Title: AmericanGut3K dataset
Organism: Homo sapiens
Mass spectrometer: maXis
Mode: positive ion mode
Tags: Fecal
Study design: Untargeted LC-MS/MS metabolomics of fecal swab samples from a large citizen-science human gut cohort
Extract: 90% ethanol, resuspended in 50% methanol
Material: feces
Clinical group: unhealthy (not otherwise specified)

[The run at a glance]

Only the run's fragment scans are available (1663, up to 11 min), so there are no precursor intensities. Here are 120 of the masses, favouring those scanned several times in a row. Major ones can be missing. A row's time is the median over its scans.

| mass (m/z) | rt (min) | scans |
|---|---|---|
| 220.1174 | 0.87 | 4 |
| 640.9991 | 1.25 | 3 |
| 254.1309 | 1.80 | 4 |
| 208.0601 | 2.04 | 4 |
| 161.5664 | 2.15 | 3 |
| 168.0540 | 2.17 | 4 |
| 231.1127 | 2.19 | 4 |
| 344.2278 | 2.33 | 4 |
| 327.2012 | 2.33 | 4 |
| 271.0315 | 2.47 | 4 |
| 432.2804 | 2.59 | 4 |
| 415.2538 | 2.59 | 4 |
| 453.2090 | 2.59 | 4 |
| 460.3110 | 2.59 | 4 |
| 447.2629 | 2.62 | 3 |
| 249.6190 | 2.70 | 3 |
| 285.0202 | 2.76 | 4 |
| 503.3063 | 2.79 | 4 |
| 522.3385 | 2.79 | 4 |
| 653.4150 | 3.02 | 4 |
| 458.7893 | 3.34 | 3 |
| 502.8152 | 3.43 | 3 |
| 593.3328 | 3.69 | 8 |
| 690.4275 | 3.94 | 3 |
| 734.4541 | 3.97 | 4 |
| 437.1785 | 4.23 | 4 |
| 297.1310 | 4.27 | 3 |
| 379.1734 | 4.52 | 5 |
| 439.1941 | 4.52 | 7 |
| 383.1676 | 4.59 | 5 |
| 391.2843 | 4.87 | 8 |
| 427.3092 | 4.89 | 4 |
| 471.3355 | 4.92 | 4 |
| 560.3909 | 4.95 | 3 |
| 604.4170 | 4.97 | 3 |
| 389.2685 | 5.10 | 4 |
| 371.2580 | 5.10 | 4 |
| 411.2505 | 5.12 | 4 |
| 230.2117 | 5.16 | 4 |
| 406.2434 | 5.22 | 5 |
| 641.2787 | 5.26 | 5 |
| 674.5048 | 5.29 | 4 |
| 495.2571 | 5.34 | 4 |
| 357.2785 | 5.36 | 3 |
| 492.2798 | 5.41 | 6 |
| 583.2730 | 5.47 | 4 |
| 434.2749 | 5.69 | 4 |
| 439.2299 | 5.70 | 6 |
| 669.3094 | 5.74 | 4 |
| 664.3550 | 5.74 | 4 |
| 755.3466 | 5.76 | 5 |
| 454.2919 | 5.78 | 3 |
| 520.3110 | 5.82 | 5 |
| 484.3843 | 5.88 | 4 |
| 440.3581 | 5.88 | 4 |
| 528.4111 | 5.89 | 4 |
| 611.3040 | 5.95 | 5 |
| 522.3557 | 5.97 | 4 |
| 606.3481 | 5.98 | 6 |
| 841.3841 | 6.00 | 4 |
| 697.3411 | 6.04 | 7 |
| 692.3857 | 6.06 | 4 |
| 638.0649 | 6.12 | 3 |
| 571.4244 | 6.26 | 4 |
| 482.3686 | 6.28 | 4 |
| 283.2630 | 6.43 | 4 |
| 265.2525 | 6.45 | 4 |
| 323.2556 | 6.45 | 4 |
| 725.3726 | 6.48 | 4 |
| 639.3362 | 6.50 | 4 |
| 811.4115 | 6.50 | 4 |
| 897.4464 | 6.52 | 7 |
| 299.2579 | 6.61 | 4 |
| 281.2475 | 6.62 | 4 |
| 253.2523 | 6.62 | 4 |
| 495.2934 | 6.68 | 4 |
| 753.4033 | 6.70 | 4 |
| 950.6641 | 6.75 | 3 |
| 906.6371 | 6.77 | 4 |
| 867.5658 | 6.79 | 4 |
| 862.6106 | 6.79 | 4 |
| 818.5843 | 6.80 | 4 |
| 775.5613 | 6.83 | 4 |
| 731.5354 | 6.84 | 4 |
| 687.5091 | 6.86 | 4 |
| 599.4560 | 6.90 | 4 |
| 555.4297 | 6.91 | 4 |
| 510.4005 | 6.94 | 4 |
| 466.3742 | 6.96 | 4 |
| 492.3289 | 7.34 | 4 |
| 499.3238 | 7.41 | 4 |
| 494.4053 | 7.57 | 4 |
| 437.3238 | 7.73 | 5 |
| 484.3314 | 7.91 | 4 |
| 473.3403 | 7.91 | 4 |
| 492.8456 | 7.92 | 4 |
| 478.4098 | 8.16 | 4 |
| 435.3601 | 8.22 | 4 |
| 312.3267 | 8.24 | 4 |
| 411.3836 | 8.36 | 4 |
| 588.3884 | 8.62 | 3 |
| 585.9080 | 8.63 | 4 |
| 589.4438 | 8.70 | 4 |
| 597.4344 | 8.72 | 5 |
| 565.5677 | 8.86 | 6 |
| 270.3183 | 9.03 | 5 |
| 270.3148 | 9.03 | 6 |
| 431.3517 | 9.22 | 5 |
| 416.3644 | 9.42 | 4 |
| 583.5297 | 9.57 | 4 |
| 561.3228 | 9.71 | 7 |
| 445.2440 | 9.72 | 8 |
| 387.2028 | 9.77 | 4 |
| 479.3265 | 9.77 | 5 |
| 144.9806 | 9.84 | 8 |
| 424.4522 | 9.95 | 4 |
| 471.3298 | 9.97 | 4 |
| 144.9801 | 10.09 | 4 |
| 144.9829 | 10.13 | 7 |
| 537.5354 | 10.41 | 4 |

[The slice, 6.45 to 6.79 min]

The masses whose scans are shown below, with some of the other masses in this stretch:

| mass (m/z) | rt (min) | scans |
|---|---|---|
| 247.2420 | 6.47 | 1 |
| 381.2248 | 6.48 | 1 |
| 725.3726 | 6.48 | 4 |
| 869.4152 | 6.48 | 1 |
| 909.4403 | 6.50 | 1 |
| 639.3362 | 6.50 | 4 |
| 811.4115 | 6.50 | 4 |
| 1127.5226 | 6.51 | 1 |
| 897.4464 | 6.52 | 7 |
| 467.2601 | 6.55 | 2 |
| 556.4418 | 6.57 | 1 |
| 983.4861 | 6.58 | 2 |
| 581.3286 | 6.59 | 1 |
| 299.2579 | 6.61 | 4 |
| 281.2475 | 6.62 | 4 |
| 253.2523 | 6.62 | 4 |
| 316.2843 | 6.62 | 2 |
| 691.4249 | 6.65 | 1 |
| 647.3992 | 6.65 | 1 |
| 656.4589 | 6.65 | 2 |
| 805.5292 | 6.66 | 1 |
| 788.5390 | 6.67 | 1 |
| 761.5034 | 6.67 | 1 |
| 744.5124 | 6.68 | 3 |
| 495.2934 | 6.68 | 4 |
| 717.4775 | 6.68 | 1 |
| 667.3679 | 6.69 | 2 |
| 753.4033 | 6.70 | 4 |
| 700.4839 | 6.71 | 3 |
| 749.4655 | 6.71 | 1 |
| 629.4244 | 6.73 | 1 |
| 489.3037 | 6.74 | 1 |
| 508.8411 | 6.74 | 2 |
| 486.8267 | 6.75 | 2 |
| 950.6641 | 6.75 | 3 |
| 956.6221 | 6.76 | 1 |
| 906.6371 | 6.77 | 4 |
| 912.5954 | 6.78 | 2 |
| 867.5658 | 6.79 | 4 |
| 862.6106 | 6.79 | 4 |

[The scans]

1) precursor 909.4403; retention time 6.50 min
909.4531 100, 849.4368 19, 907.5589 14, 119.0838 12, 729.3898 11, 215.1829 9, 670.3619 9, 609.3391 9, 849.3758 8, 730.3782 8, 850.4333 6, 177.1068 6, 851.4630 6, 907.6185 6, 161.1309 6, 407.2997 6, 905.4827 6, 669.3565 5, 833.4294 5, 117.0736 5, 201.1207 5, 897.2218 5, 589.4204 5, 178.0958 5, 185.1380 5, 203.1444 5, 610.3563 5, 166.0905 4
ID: Ion formula probably C44H70NaO18+. This scan alone may not settle the call.

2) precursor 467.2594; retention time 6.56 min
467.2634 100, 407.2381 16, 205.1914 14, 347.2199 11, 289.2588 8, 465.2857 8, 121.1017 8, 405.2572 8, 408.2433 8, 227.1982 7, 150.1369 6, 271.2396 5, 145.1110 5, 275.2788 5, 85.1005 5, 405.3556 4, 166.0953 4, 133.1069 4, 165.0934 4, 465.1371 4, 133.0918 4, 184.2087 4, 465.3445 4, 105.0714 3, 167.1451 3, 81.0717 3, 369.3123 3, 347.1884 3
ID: Ion formula probably C23H40NaO8+. This scan alone may not settle the call.

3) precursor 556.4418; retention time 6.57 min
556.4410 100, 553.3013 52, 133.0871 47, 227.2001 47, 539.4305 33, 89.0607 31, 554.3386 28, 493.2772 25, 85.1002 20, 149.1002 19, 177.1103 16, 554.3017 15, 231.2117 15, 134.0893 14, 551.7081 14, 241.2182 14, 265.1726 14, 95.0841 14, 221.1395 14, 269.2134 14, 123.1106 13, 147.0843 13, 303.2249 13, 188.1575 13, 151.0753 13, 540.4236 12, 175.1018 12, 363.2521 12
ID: Ion formula probably C28H62NO9+. This scan alone may not settle the call.

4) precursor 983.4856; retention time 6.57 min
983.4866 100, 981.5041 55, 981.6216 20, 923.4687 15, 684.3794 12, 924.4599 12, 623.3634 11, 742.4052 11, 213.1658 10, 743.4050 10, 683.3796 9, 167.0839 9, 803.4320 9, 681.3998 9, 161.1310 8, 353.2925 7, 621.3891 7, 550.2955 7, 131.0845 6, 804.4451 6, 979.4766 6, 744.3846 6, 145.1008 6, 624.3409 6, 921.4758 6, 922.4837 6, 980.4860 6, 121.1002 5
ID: Ion formula probably C47H76NaO20+. This scan alone may not settle the call.

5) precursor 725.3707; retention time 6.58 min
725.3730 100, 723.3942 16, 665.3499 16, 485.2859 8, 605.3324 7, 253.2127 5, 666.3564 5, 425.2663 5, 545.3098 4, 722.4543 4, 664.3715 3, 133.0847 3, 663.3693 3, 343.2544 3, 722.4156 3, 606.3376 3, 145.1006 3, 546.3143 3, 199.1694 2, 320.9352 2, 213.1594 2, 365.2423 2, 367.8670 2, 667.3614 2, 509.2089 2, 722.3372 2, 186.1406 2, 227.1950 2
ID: Ion formula probably C35H58NaO14+. Estimated probability 0.58.
Peaks:
  133.0847 C6H13O3+
  145.1006 C11H13+
  186.1406 C14H18+•
  199.1694 C12H23O2+
  253.2127 C14H30NaO2+
  365.2423 C23H34NaO2+
  425.2663 C25H38NaO4+
  485.2859 C27H42NaO6+
  545.3098 C29H46NaO8+
  546.3143 C29H47NaO8+•
  605.3324 C33H49O10+
  663.3693 C34H56NaO11+ (loss of CH2O3)
  665.3499 C33H54NaO12+ (loss of C2H4O2)
  725.3730 precursor

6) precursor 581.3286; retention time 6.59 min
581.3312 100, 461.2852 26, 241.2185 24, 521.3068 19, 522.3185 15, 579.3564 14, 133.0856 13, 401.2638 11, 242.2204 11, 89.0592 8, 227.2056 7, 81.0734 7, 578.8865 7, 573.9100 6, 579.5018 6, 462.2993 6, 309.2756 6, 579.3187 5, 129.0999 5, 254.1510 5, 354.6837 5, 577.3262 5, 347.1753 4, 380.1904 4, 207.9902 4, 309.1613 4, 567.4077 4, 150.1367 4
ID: Ion formula probably C31H49O10+. This scan alone may not settle the call.

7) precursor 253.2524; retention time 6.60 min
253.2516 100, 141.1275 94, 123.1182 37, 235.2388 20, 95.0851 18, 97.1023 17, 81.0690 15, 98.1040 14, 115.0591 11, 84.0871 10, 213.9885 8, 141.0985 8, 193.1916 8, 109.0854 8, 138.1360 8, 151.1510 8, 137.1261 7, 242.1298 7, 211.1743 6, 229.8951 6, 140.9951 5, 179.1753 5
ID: Ion C17H33O+, likely [M+H]+ of C17H32O; structure open. Estimated probability 0.72.
Peaks:
  81.0690 C6H9+
  95.0851 C7H11+
  141.1275 C9H17O+
  253.2516 precursor

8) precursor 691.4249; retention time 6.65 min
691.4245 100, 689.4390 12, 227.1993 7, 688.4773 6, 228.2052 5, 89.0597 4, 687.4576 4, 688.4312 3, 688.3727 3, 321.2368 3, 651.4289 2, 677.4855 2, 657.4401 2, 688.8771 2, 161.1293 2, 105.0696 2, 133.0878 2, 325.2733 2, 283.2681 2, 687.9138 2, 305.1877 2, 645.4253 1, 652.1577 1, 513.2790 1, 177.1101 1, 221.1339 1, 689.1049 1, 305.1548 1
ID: Ion formula probably C33H64NaO13+. This ion alone may not settle the call.

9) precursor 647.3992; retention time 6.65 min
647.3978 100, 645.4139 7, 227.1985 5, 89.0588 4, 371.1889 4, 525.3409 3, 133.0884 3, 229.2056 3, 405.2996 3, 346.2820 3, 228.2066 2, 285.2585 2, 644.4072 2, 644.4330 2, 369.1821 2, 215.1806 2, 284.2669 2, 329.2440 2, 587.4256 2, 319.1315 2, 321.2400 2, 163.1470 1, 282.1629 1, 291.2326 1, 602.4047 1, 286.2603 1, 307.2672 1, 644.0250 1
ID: Fragments with one fitting formula: 163.1470 C12H19+, 89.0588 C4H9O2+. Possible markers: 89.0588 (polyethylene glycol unit).

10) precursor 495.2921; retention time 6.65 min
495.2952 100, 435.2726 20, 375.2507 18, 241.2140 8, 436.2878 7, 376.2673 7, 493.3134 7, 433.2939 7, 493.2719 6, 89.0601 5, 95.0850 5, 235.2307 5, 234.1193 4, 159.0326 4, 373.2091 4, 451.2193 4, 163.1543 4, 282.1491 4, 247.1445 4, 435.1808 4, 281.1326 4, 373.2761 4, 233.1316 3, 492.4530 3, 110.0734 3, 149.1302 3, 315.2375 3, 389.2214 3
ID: Ion formula probably C25H44NaO8+. This scan alone may not settle the call.

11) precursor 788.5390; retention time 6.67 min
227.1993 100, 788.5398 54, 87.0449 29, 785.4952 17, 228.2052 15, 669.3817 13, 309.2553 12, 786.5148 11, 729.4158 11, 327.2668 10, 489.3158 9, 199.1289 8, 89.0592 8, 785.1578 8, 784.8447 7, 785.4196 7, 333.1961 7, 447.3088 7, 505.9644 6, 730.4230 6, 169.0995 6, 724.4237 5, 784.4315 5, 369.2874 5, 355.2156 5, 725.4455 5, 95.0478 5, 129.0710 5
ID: Tentatively CCCCCCCCCCCC(=O)OCCOCCOCCOCCOCCOCCOCCOCCOCCOCCOCCOCCOC(C)=O or a related isomer (C38H74O15, [M+NH4]+). Estimated probability 0.65. Likely class: Fatty Acyls. This scan alone may not settle the call.
Peaks:
  87.0449 C4H7O2+
  89.0592 C4H9O2+
  227.1993 C14H27O2+
  309.2553 C23H33+
  327.2668 C23H35O+
  788.5398 precursor

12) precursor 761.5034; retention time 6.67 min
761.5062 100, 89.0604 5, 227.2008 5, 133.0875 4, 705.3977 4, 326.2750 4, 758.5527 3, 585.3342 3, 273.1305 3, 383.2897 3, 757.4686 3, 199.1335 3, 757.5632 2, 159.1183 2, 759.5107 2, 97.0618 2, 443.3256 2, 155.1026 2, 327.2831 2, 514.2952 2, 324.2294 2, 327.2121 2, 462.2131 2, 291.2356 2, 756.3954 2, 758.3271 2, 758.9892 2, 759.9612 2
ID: Ion formula probably C40H73O13+. This scan alone may not settle the call.

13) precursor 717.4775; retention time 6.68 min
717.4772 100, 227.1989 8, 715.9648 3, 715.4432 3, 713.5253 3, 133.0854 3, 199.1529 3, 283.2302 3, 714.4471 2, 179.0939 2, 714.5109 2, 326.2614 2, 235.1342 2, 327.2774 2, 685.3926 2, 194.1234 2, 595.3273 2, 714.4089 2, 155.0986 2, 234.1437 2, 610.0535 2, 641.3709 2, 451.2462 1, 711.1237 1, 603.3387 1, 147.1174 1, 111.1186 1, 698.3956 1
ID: Ion formula probably C38H69O12+. This scan alone may not settle the call.

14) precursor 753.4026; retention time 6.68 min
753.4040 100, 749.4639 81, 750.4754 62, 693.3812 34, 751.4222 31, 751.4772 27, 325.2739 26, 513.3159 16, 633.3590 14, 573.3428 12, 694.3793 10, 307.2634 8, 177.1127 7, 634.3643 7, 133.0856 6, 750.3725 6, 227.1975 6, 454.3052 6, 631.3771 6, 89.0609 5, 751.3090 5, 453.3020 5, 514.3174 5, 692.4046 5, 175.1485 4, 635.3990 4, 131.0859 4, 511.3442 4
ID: Losses from the precursor: C2H4O2 to 693.3812. Fragments with one fitting formula: 131.0859 C10H11+.

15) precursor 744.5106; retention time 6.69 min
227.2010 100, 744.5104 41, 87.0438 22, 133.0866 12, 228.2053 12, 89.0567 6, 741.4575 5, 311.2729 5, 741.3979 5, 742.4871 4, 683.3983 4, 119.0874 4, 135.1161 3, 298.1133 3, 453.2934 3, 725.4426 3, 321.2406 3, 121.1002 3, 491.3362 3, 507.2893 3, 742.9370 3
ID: Tentatively CCCCCCCCCCCC(=O)OCCOCCOCCOCCOCCOCCOCCOCCOCCOCCOCCOC(C)=O or a related isomer (C36H70O14, [M+NH4]+). Estimated probability 0.67. Likely class: Fatty Acyls.
Peaks:
  87.0438 C4H7O2+
  133.0866 C6H13O3+
  227.2010 C14H27O2+
  311.2729 C23H35+
  744.5104 precursor

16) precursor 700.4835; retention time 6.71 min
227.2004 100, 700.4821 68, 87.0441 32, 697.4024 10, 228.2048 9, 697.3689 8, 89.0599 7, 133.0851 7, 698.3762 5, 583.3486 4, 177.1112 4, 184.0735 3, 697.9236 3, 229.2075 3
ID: Tentatively CCCCCCCCCCCC(=O)OCCOCCOCCOCCOCCOCCOCCOCCOCCOCCOC(C)=O or a related isomer (C34H66O13, [M+NH4]+). Estimated probability 0.69.
Peaks:
  87.0441 C4H7O2+
  89.0599 C4H9O2+
  133.0851 C6H13O3+
  227.2004 C14H27O2+
  700.4821 precursor

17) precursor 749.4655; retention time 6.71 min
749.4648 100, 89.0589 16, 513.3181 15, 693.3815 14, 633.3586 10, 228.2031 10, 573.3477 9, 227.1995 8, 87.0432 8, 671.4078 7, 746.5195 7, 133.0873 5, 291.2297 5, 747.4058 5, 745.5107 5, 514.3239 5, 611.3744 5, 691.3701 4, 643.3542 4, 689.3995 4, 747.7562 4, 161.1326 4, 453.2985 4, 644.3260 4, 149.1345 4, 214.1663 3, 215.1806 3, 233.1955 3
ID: Comes out with scan 15, and together they fit one molecule, C36H70O14, as [M+NH4]+ there and [M+Na]+ here. That would make the ion C36H70NaO14+.

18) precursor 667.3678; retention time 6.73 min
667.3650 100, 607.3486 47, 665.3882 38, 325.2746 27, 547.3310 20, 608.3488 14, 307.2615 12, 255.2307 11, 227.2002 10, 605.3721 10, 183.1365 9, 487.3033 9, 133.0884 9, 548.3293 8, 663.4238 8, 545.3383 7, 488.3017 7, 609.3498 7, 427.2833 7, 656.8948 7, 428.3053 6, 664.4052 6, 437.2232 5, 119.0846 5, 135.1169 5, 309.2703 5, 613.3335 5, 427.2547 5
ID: Losses from the precursor: 3 H2O to 613.3335, C2H4O2 to 607.3486, C6H12O6 to 487.3033. Fragments with one fitting formula: 135.1169 C10H15+, 119.0846 C9H11+.

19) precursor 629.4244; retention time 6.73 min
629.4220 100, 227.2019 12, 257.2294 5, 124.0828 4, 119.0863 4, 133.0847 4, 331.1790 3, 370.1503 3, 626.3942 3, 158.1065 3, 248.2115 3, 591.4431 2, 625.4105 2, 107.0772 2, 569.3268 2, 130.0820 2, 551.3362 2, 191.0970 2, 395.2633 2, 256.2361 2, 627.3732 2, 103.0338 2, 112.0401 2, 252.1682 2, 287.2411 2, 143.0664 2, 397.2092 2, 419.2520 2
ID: Ion formula probably C34H61O10+. This scan alone may not settle the call.

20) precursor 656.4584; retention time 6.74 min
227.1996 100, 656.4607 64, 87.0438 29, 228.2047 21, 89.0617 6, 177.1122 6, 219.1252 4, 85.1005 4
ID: [M+NH4]+ of C32H62O12; probably CCCCCCCCCCCC(=O)OCCOCCOCCOCCOCCOCCOCCOCCOCCOC(C)=O or a near isomer. Estimated probability 0.75. Likely class: Fatty Acyls. This scan alone may not settle the call.
Peaks:
  87.0438 C4H7O2+
  177.1122 C8H17O4+
  227.1996 C14H27O2+
  656.4607 precursor

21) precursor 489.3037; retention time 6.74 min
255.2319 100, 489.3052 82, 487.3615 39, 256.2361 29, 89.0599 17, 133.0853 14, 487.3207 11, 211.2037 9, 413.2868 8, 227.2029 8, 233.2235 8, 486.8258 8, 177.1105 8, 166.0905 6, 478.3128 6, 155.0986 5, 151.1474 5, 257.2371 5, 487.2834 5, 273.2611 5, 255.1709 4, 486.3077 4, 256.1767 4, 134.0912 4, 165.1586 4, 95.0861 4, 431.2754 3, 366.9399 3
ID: Fragments with one fitting formula: 151.1474 C11H19+, 89.0599 C4H9O2+. Possible markers: 89.0599 (polyethylene glycol unit).

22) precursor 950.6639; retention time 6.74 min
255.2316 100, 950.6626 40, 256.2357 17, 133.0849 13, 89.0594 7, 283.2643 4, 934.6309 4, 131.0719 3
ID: [M+NH4]+ of C46H92O18; probably CCCCCCCCCCCCCC(=O)OCCOCCOCCOCCOCCOCCOCCOCCOCCOCCOCCOCCOCCOCCOCCOCCO or a near isomer. Estimated probability 0.72. Likely class: Fatty Acyls.
Peaks:
  89.0594 C4H9O2+
  133.0849 C6H13O3+
  255.2316 C16H31O2+
  283.2643 C18H35O2+
  950.6626 precursor

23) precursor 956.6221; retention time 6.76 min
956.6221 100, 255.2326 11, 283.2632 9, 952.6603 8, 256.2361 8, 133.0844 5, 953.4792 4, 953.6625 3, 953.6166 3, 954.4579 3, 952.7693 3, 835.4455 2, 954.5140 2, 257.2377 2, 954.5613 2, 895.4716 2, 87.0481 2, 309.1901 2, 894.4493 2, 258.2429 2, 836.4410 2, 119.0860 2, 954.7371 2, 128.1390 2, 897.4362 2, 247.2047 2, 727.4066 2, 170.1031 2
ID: Tentatively the lipid PI 42:6 (C51H87O13P, [M+NH4]+).

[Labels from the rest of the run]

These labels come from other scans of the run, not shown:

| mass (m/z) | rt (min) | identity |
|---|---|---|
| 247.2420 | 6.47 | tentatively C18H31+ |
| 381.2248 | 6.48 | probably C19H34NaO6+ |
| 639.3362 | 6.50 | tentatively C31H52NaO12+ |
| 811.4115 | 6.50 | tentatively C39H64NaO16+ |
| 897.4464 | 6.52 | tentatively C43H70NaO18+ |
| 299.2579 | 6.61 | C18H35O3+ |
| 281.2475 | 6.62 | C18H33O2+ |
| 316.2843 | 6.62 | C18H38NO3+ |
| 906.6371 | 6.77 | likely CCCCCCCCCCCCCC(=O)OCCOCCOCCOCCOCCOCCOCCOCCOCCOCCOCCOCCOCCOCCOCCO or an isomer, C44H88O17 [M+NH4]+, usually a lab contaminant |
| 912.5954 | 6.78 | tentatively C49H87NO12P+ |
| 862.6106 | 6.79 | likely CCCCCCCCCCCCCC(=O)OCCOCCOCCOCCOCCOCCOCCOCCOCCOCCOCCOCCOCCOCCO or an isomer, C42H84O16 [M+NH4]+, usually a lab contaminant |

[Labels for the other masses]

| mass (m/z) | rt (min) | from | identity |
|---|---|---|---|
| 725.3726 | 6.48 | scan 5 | tentatively C35H58NaO14+ |
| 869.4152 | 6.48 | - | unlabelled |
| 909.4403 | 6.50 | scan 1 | tentatively C44H70NaO18+ |
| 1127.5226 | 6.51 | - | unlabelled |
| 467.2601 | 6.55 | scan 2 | tentatively C23H40NaO8+ |
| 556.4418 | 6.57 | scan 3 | tentatively C28H62NO9+ |
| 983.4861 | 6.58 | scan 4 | tentatively C47H76NaO20+ |
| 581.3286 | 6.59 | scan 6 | tentatively C31H49O10+ |
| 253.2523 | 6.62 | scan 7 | probably C17H32O [M+H]+ |
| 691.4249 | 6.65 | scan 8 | tentatively C33H64NaO13+ |
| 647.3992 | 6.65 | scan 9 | unlabelled |
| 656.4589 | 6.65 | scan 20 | likely CCCCCCCCCCCC(=O)OCCOCCOCCOCCOCCOCCOCCOCCOCCOC(C)=O or an isomer, C32H62O12 [M+NH4]+, usually a lab contaminant |
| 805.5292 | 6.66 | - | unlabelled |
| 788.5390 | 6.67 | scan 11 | tentatively CCCCCCCCCCCC(=O)OCCOCCOCCOCCOCCOCCOCCOCCOCCOCCOCCOCCOC(C)=O or an isomer, C38H74O15 [M+NH4]+, usually a lab contaminant |
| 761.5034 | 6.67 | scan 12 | tentatively C40H73O13+ |
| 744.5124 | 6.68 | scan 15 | tentatively CCCCCCCCCCCC(=O)OCCOCCOCCOCCOCCOCCOCCOCCOCCOCCOCCOC(C)=O or an isomer, C36H70O14 [M+NH4]+, usually a lab contaminant |
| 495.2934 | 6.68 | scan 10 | tentatively C25H44NaO8+ |
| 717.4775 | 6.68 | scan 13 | tentatively C38H69O12+ |
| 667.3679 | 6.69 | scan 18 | unlabelled |
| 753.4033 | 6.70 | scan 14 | unlabelled |
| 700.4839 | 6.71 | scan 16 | tentatively CCCCCCCCCCCC(=O)OCCOCCOCCOCCOCCOCCOCCOCCOCCOCCOC(C)=O or an isomer, C34H66O13 [M+NH4]+, usually a lab contaminant |
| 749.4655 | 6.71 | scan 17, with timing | probably [M+Na]+ of the molecule that gives 744.5124 (C36H70O14), usually a lab contaminant |
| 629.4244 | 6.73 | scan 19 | tentatively C34H61O10+ |
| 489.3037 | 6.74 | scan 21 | unlabelled |
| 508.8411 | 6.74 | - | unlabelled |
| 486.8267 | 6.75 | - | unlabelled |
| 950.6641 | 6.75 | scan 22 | likely CCCCCCCCCCCCCC(=O)OCCOCCOCCOCCOCCOCCOCCOCCOCCOCCOCCOCCOCCOCCOCCOCCO or an isomer, C46H92O18 [M+NH4]+, usually a lab contaminant |
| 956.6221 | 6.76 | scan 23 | tentatively PI 42:6, C51H87O13P [M+NH4]+ |
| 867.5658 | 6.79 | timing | probably [M+Na]+ of the molecule that gives 862.6106 (C42H84O16), usually a lab contaminant |

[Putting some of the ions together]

- At 6.68 min, 2 masses probably come from one molecule, tentatively CCCCCCCCCCCC(=O)OCCOCCOCCOCCOCCOCCOCCOCCOCCOCCOCCOC(C)=O or an isomer (C36H70O14), usually a lab contaminant: 744.5124 [M+NH4]+ and 749.4655 [M+Na]+.
- At 6.79 min, 2 masses probably come from one molecule, likely CCCCCCCCCCCCCC(=O)OCCOCCOCCOCCOCCOCCOCCOCCOCCOCCOCCOCCOCCOCCO or an isomer (C42H84O16), usually a lab contaminant: 862.6106 [M+NH4]+ and 867.5658 [M+Na]+.